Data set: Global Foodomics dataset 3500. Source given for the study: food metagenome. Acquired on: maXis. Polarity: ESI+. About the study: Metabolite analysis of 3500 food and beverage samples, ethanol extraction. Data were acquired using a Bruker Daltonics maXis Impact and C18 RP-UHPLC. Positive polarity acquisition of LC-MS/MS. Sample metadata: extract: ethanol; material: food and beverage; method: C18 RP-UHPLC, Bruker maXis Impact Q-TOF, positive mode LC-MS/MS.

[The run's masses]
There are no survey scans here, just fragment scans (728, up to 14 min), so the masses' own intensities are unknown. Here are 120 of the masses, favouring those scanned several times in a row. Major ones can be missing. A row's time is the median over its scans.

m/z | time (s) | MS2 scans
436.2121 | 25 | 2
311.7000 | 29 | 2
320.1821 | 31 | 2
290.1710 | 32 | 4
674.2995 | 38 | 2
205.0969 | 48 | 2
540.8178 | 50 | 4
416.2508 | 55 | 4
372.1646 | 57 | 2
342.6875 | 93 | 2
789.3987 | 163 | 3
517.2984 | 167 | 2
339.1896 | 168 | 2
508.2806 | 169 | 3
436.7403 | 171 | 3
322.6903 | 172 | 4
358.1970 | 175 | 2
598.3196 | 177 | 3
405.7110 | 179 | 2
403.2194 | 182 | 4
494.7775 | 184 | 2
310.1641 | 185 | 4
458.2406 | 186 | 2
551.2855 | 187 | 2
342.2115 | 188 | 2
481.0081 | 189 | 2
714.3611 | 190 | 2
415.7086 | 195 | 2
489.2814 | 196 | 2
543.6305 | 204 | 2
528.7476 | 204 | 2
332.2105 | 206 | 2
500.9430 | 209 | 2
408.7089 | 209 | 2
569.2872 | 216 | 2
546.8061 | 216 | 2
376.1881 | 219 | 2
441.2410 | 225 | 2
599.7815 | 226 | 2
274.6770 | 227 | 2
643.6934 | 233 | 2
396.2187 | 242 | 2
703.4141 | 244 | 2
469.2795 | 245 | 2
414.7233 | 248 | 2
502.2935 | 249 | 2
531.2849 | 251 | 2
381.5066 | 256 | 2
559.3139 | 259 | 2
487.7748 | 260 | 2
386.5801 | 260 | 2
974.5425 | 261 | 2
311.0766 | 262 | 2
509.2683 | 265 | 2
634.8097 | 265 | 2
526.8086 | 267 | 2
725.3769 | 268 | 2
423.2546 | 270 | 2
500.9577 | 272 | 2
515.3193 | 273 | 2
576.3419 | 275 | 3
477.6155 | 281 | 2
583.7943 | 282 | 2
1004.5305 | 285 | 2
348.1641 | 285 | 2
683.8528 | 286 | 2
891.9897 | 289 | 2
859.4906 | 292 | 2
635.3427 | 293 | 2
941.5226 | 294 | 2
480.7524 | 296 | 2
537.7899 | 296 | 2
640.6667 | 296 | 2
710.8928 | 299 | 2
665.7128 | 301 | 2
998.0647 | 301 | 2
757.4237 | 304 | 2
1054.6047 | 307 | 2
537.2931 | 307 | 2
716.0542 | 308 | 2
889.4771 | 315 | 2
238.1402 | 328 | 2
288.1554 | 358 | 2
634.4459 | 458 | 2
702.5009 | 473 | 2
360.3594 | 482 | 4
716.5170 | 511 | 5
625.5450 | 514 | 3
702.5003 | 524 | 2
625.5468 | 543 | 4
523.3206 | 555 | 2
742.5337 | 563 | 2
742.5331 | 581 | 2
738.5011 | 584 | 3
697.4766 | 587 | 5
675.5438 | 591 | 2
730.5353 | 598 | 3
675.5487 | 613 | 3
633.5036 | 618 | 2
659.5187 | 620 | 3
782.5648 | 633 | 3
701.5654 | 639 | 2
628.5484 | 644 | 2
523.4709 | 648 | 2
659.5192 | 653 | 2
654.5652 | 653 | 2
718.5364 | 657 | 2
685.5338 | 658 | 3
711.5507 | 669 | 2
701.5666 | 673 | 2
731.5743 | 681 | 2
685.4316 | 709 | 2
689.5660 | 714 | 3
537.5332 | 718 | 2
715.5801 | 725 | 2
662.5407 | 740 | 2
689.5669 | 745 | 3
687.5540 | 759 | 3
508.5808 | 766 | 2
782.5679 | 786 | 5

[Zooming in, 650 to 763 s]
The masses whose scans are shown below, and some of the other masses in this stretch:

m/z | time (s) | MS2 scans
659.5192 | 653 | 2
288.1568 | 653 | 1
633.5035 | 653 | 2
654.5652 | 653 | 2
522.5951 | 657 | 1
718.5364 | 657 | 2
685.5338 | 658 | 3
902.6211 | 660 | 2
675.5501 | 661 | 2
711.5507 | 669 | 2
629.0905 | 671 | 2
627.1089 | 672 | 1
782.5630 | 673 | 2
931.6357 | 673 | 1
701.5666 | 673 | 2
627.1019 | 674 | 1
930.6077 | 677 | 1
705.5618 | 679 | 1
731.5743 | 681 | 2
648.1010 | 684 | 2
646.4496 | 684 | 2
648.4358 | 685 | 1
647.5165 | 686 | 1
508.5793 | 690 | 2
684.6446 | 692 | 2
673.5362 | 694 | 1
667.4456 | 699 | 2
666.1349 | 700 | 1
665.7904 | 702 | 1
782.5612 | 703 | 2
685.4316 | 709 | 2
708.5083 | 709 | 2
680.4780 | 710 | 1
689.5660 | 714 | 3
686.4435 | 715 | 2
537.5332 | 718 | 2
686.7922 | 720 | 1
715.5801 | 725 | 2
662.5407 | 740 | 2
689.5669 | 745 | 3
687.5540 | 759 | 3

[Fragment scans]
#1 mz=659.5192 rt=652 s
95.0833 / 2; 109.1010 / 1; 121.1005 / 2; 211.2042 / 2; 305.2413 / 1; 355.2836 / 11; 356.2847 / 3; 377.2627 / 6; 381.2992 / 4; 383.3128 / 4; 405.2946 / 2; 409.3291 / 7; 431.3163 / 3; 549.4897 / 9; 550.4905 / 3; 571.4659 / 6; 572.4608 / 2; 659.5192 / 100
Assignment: Best ion formula, uncertain: C39H72NaO6+.
Annotated peaks: m/z 109.1010 C8H13+; m/z 121.1005 C9H13+; m/z 211.2042 C14H27O+; m/z 305.2413 C18H34NaO2+; m/z 431.3163 C25H44NaO4+; m/z 549.4897 C35H65O4+ loss of C4H7NaO2; m/z 659.5192 C39H72NaO6+ (precursor)

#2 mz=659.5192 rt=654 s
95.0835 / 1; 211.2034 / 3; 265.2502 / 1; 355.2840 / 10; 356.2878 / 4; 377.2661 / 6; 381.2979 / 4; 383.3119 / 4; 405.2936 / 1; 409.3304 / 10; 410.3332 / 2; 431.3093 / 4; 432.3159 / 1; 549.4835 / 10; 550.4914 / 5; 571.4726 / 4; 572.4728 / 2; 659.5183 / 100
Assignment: Best ion formula, uncertain: C39H72NaO6+.
Annotated peaks: m/z 211.2034 C14H27O+; m/z 431.3093 C25H44NaO4+; m/z 659.5183 C39H72NaO6+ (precursor)

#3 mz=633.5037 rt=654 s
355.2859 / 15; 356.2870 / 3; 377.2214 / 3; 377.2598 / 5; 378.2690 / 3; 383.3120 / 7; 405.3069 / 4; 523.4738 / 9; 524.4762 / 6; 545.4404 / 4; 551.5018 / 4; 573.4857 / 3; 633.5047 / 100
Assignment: Ion C37H70NaO6+, likely [M+Na]+ of C37H70O6; structure open. Class: Glycerolipids.
Annotated peaks: m/z 355.2859 C21H39O4+; m/z 523.4738 C33H63O4+ loss of C4H7NaO2; m/z 633.5047 C37H70NaO6+ (precursor)

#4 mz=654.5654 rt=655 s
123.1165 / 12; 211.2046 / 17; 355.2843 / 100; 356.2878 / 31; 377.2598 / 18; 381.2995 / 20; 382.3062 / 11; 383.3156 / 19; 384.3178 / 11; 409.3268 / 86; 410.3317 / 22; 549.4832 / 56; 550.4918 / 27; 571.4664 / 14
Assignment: The ion is C39H76NO6+. Class: Glycerolipids.
Annotated peaks: m/z 123.1165 C9H15+; m/z 211.2046 C14H27O+; m/z 355.2843 C21H39O4+; m/z 381.2995 C23H41O4+; m/z 383.3156 C23H43O4+; m/z 409.3268 C25H45O4+; m/z 549.4832 C35H65O4+ loss of C4H11NO2; m/z 550.4918 C38H64NO+

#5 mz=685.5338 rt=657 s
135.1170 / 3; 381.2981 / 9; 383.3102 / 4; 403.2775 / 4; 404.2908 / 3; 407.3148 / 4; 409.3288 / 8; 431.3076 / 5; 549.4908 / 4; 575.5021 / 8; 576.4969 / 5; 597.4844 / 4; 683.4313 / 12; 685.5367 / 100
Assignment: Best ion formula, uncertain: C41H74NaO6+. Class: Glycerolipids. A better scan would help confirm this.
Annotated peaks: m/z 135.1170 C10H15+; m/z 403.2775 C23H40NaO4+; m/z 431.3076 C25H44NaO4+; m/z 549.4908 C35H65O4+ loss of C6H9NaO2; m/z 685.5367 C41H74NaO6+ (precursor)

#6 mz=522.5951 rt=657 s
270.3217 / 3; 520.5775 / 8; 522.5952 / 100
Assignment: The ion is C36H76N+. A better scan would help confirm this.

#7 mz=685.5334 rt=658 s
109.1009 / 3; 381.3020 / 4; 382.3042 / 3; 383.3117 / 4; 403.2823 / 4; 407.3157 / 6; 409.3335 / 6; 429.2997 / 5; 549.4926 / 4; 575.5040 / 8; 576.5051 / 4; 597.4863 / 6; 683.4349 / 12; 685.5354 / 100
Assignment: Best ion formula, uncertain: C41H74NaO6+. Class: Glycerolipids.
Annotated peaks: m/z 109.1009 C8H13+; m/z 381.3020 C23H41O4+; m/z 409.3335 C25H45O4+; m/z 429.2997 C25H42NaO4+; m/z 549.4926 C37H66NaO+ loss of C4H8O5; m/z 685.5354 C41H74NaO6+ (precursor)

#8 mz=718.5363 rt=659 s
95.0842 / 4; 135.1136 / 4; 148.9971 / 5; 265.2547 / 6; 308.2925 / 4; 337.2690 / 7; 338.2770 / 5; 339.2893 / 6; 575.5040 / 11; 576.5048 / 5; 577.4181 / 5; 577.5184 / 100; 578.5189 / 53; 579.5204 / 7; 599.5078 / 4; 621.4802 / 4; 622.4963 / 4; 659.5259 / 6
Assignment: phosphatidylethanolamine; PE 34:1; C39H76NO8P; [M+H]+. Only the total of carbons and double bonds is known.
Annotated peaks: m/z 308.2925 C20H38NO+; m/z 337.2690 C21H37O3+; m/z 338.2770 C17H41NO3P+; m/z 339.2893 C21H39O3+; m/z 575.5040 C37H67O4+; m/z 577.4181 C31H62O7P+ loss of C8H15NO; m/z 577.5184 C37H69O4+ loss of C2H8NO4P; m/z 578.5189 C33H73NO4P+ loss of C6H4O4; m/z 621.4802 C34H70O7P+ loss of C5H7NO

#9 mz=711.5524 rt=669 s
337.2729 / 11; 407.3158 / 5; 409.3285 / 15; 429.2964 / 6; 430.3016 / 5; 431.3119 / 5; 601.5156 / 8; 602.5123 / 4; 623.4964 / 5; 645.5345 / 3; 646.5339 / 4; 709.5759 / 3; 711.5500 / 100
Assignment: Ion C43H76NaO6+, likely [M+Na]+ of C43H76O6; structure open. A better scan would help confirm this.
Annotated peaks: m/z 645.5345 C39H74NaO5+ loss of C4H2O; m/z 711.5500 C43H76NaO6+ (precursor)

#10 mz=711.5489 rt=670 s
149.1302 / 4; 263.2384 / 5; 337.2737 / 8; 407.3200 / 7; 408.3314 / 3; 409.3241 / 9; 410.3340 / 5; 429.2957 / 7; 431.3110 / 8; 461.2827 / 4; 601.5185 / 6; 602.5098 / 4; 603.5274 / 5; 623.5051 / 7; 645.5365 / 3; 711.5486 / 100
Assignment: Best ion formula, uncertain: C43H76NaO6+. A better scan would help confirm this.
Annotated peaks: m/z 263.2384 C18H31O+; m/z 409.3241 C23H46NaO4+; m/z 711.5486 C43H76NaO6+ (precursor)

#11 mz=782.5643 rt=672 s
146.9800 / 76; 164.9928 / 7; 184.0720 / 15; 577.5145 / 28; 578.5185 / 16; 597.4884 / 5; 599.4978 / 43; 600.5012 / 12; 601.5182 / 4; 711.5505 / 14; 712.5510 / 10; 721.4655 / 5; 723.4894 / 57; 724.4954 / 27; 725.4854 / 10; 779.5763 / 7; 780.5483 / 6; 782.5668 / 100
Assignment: Ion C42H82NNaO8P+, likely [M+Na]+ of C42H82NO8P; structure open. Class: Glycerophospholipids.
Annotated peaks: m/z 146.9800 C2H5NaO4P+; m/z 723.4894 C39H73NaO8P+ loss of C3H9N; m/z 782.5668 C42H82NNaO8P+ (precursor)

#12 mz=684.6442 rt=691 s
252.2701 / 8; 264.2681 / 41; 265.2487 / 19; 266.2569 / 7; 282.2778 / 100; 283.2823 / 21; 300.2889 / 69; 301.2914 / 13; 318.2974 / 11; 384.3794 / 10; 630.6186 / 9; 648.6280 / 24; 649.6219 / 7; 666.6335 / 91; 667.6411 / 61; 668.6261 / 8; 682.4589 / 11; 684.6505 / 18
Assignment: Tentatively the lipid Cer 42:0;O4 (C42H85NO5, [M+H]+).
Annotated peaks: m/z 252.2701 C17H34N+; m/z 264.2681 C18H34N+; m/z 265.2487 C18H33O+; m/z 282.2778 C18H36NO+; m/z 300.2889 C18H38NO2+; m/z 318.2974 C18H40NO3+; m/z 384.3794 C24H50NO2+; m/z 630.6186 C42H80NO2+ loss of 3 H2O; m/z 648.6280 C42H82NO3+ loss of 2 H2O; m/z 666.6335 C42H84NO4+ loss of H2O; m/z 684.6505 C42H86NO5+ (precursor)

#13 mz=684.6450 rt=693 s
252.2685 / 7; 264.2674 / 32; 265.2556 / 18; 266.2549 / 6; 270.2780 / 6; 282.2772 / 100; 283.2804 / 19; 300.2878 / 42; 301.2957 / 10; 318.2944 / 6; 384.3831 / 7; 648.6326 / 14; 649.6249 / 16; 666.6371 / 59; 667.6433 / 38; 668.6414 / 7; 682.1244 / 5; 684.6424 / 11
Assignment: Tentatively the lipid Cer 42:0;O4 (C42H85NO5, [M+H]+).
Annotated peaks: m/z 252.2685 C17H34N+; m/z 264.2674 C18H34N+; m/z 270.2780 C17H36NO+; m/z 282.2772 C18H36NO+; m/z 300.2878 C18H38NO2+; m/z 384.3831 C24H50NO2+; m/z 648.6326 C42H82NO3+ loss of 2 H2O; m/z 666.6371 C42H84NO4+ loss of H2O; m/z 684.6424 C42H86NO5+ (precursor)

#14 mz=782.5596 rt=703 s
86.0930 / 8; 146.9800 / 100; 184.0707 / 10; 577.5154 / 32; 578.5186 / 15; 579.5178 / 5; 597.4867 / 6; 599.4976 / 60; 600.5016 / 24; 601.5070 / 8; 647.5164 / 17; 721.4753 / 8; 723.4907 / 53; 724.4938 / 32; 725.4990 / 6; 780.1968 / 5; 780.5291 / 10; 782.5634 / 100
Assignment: Ion C42H82NNaO8P+, likely [M+Na]+ of C42H82NO8P; structure open. Class: Glycerophospholipids.
Annotated peaks: m/z 146.9800 C2H5NaO4P+; m/z 723.4907 C39H73NaO8P+ loss of C3H9N; m/z 724.4938 C38H72NNaO8P+ loss of C4H10; m/z 782.5634 C42H82NNaO8P+ (precursor)

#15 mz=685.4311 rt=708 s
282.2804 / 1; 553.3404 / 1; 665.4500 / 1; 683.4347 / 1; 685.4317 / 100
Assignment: Best ion formula, uncertain: C42H63NaO4P+. This ion alone may not settle the call.

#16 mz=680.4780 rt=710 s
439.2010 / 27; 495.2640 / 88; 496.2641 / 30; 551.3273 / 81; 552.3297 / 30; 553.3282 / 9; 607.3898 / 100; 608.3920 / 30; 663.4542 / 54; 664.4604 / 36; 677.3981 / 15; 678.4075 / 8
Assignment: Best ion formula, uncertain: C42H67NO4P+. Class: Organic phosphoric acids and derivatives.
Annotated peaks: m/z 439.2010 C26H32O4P+; m/z 495.2640 C30H40O4P+ loss of C12H27N; m/z 496.2641 C29H39NO4P+ loss of C13H28; m/z 551.3273 C34H48O4P+ loss of C8H19N; m/z 607.3898 C38H56O4P+ loss of C4H11N; m/z 663.4542 C42H64O4P+ loss of NH3

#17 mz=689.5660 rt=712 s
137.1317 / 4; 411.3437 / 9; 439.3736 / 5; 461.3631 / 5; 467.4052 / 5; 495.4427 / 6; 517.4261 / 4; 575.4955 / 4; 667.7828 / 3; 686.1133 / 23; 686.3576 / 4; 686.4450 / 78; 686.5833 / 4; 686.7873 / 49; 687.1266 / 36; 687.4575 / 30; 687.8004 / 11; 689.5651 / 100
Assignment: Best ion formula, uncertain: C41H78NaO6+. Much of the strong signal is not assigned to this ion.

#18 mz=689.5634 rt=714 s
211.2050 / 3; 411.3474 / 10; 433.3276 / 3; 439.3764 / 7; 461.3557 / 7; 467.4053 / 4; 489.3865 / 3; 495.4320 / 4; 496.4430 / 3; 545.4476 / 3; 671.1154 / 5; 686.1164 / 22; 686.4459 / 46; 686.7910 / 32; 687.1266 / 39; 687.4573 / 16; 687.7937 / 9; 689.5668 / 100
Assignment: Best ion formula, uncertain: C41H78NaO6+. Much of the strong signal is not assigned to this ion.

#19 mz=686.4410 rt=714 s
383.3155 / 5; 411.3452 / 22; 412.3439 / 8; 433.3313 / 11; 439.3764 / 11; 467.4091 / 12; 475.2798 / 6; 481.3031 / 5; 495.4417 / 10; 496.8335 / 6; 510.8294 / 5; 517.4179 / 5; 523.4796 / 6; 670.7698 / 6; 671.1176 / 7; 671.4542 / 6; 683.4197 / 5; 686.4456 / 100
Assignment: Candidate ion formulas, none certain: C43H60NO6+, score 0.10.

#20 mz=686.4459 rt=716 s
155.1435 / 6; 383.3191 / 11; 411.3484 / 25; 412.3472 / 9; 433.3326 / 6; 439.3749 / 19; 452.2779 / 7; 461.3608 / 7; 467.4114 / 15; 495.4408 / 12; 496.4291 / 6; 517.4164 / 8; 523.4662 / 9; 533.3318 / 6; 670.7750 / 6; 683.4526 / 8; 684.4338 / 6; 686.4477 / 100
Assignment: Candidate ion formulas, none certain: C36H64NO11+, score 0.20.

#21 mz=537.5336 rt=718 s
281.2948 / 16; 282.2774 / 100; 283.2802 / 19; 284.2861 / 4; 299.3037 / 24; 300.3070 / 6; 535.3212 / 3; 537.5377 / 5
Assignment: [M+H]+ of C34H68N2O2; a weak lead is N-[2-(hexadecanoylamino)ethyl]hexadecanamide, CCCCCCCCCCCCCCCC(=O)NCCNC(=O)CCCCCCCCCCCCCCC or something close to it. Class: Fatty Acyls.
Annotated peaks: m/z 281.2948 C18H37N2+; m/z 282.2774 C18H36NO+; m/z 299.3037 C18H39N2O+; m/z 537.5377 C34H69N2O2+ (precursor)

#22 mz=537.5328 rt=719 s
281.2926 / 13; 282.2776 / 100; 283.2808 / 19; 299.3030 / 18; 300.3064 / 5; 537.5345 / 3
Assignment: [M+H]+ of C34H68N2O2; a weak lead is N-[2-(hexadecanoylamino)ethyl]hexadecanamide, CCCCCCCCCCCCCCCC(=O)NCCNC(=O)CCCCCCCCCCCCCCC or something close to it. Class: Fatty Acyls.
Annotated peaks: m/z 281.2926 C18H37N2+; m/z 282.2776 C18H36NO+; m/z 299.3030 C18H39N2O+; m/z 537.5345 C34H69N2O2+ (precursor)

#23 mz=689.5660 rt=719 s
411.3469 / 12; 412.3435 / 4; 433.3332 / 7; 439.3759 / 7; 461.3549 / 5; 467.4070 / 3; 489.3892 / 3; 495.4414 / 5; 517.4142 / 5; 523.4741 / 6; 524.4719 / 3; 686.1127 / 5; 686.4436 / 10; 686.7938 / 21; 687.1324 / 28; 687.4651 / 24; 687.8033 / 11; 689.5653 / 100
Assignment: Best ion formula, uncertain: C41H78NaO6+.

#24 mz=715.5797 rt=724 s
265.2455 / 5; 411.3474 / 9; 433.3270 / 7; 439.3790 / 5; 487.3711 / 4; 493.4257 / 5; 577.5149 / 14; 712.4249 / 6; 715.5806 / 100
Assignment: Best ion formula, uncertain: C43H80NaO6+.
Annotated peaks: m/z 487.3711 C29H52NaO4+; m/z 715.5806 C43H80NaO6+ (precursor)

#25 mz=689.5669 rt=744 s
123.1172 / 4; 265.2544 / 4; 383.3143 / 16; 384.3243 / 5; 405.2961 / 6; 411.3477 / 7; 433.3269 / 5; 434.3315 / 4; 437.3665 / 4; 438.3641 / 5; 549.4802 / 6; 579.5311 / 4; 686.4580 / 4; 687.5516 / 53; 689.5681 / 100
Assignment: The ion is C41H78NaO6+. A better scan would help confirm this.

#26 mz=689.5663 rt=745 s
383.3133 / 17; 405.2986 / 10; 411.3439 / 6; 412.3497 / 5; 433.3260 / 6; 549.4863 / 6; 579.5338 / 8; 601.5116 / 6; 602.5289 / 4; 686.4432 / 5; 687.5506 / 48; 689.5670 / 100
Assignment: The ion is C41H78NaO6+. Class: Glycerolipids.
Annotated peaks: m/z 405.2986 C23H42NaO4+; m/z 433.3260 C25H46NaO4+; m/z 689.5670 C41H78NaO6+ (precursor)

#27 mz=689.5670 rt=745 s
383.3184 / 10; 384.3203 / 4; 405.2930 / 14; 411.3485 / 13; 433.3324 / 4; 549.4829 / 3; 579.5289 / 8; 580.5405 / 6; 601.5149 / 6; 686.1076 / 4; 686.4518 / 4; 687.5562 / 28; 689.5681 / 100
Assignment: The ion is C41H78NaO6+. Class: Glycerolipids.
Annotated peaks: m/z 383.3184 C23H43O4+; m/z 405.2930 C23H42NaO4+; m/z 411.3485 C25H47O4+; m/z 689.5681 C41H78NaO6+ (precursor)

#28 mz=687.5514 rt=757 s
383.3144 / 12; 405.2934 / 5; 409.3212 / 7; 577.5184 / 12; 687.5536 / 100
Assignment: Ion C41H76NaO6+, likely [M+Na]+ of C41H76O6; structure open. Class: Glycerolipids.

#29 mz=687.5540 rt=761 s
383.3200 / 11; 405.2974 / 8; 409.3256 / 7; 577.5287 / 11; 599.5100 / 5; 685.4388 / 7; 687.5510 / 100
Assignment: The ion is C41H76NaO6+. Class: Glycerolipids. A better scan would help confirm this.
Annotated peaks: m/z 577.5287 C39H70NaO+ loss of C2H6O5; m/z 687.5510 C41H76NaO6+ (precursor)

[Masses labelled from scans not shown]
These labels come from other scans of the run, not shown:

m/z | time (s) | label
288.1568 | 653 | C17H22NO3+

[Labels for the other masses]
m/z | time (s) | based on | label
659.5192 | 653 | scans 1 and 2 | tentatively C39H72NaO6+
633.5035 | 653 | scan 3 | probably C37H70O6 [M+Na]+
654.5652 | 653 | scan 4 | C39H76NO6+
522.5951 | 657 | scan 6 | probably C36H76N+
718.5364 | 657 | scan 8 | PE 34:1, C39H76NO8P [M+H]+
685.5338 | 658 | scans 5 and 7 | tentatively C41H74NaO6+
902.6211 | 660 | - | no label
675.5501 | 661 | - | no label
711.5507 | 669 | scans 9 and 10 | probably C43H76O6 [M+Na]+
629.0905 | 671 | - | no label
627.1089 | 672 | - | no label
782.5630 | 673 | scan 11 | probably C42H82NO8P [M+Na]+
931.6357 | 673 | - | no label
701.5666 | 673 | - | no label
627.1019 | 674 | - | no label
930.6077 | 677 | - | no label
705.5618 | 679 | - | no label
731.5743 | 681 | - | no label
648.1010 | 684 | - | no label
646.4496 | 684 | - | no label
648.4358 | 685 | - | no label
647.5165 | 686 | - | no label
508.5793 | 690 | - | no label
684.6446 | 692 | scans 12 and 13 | tentatively Cer 42:0;O4, C42H85NO5 [M+H]+
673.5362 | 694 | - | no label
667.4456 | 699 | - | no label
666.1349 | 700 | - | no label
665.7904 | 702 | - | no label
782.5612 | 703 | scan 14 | probably C42H82NO8P [M+Na]+
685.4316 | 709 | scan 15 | tentatively C42H63NaO4P+
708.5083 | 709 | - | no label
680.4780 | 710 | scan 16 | tentatively C42H67NO4P+
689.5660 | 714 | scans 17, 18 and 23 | tentatively C41H78NaO6+ (the spectrum may be mixed)
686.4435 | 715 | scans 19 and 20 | no label
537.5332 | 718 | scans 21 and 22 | tentatively N-[2-(hexadecanoylamino)ethyl]hexadecanamide or an isomer, C34H68N2O2 [M+H]+, usually a lab contaminant
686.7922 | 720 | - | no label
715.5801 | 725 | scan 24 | tentatively C43H80NaO6+
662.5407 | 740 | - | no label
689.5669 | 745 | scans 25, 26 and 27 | probably C41H78NaO6+
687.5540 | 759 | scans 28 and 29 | probably C41H76O6 [M+Na]+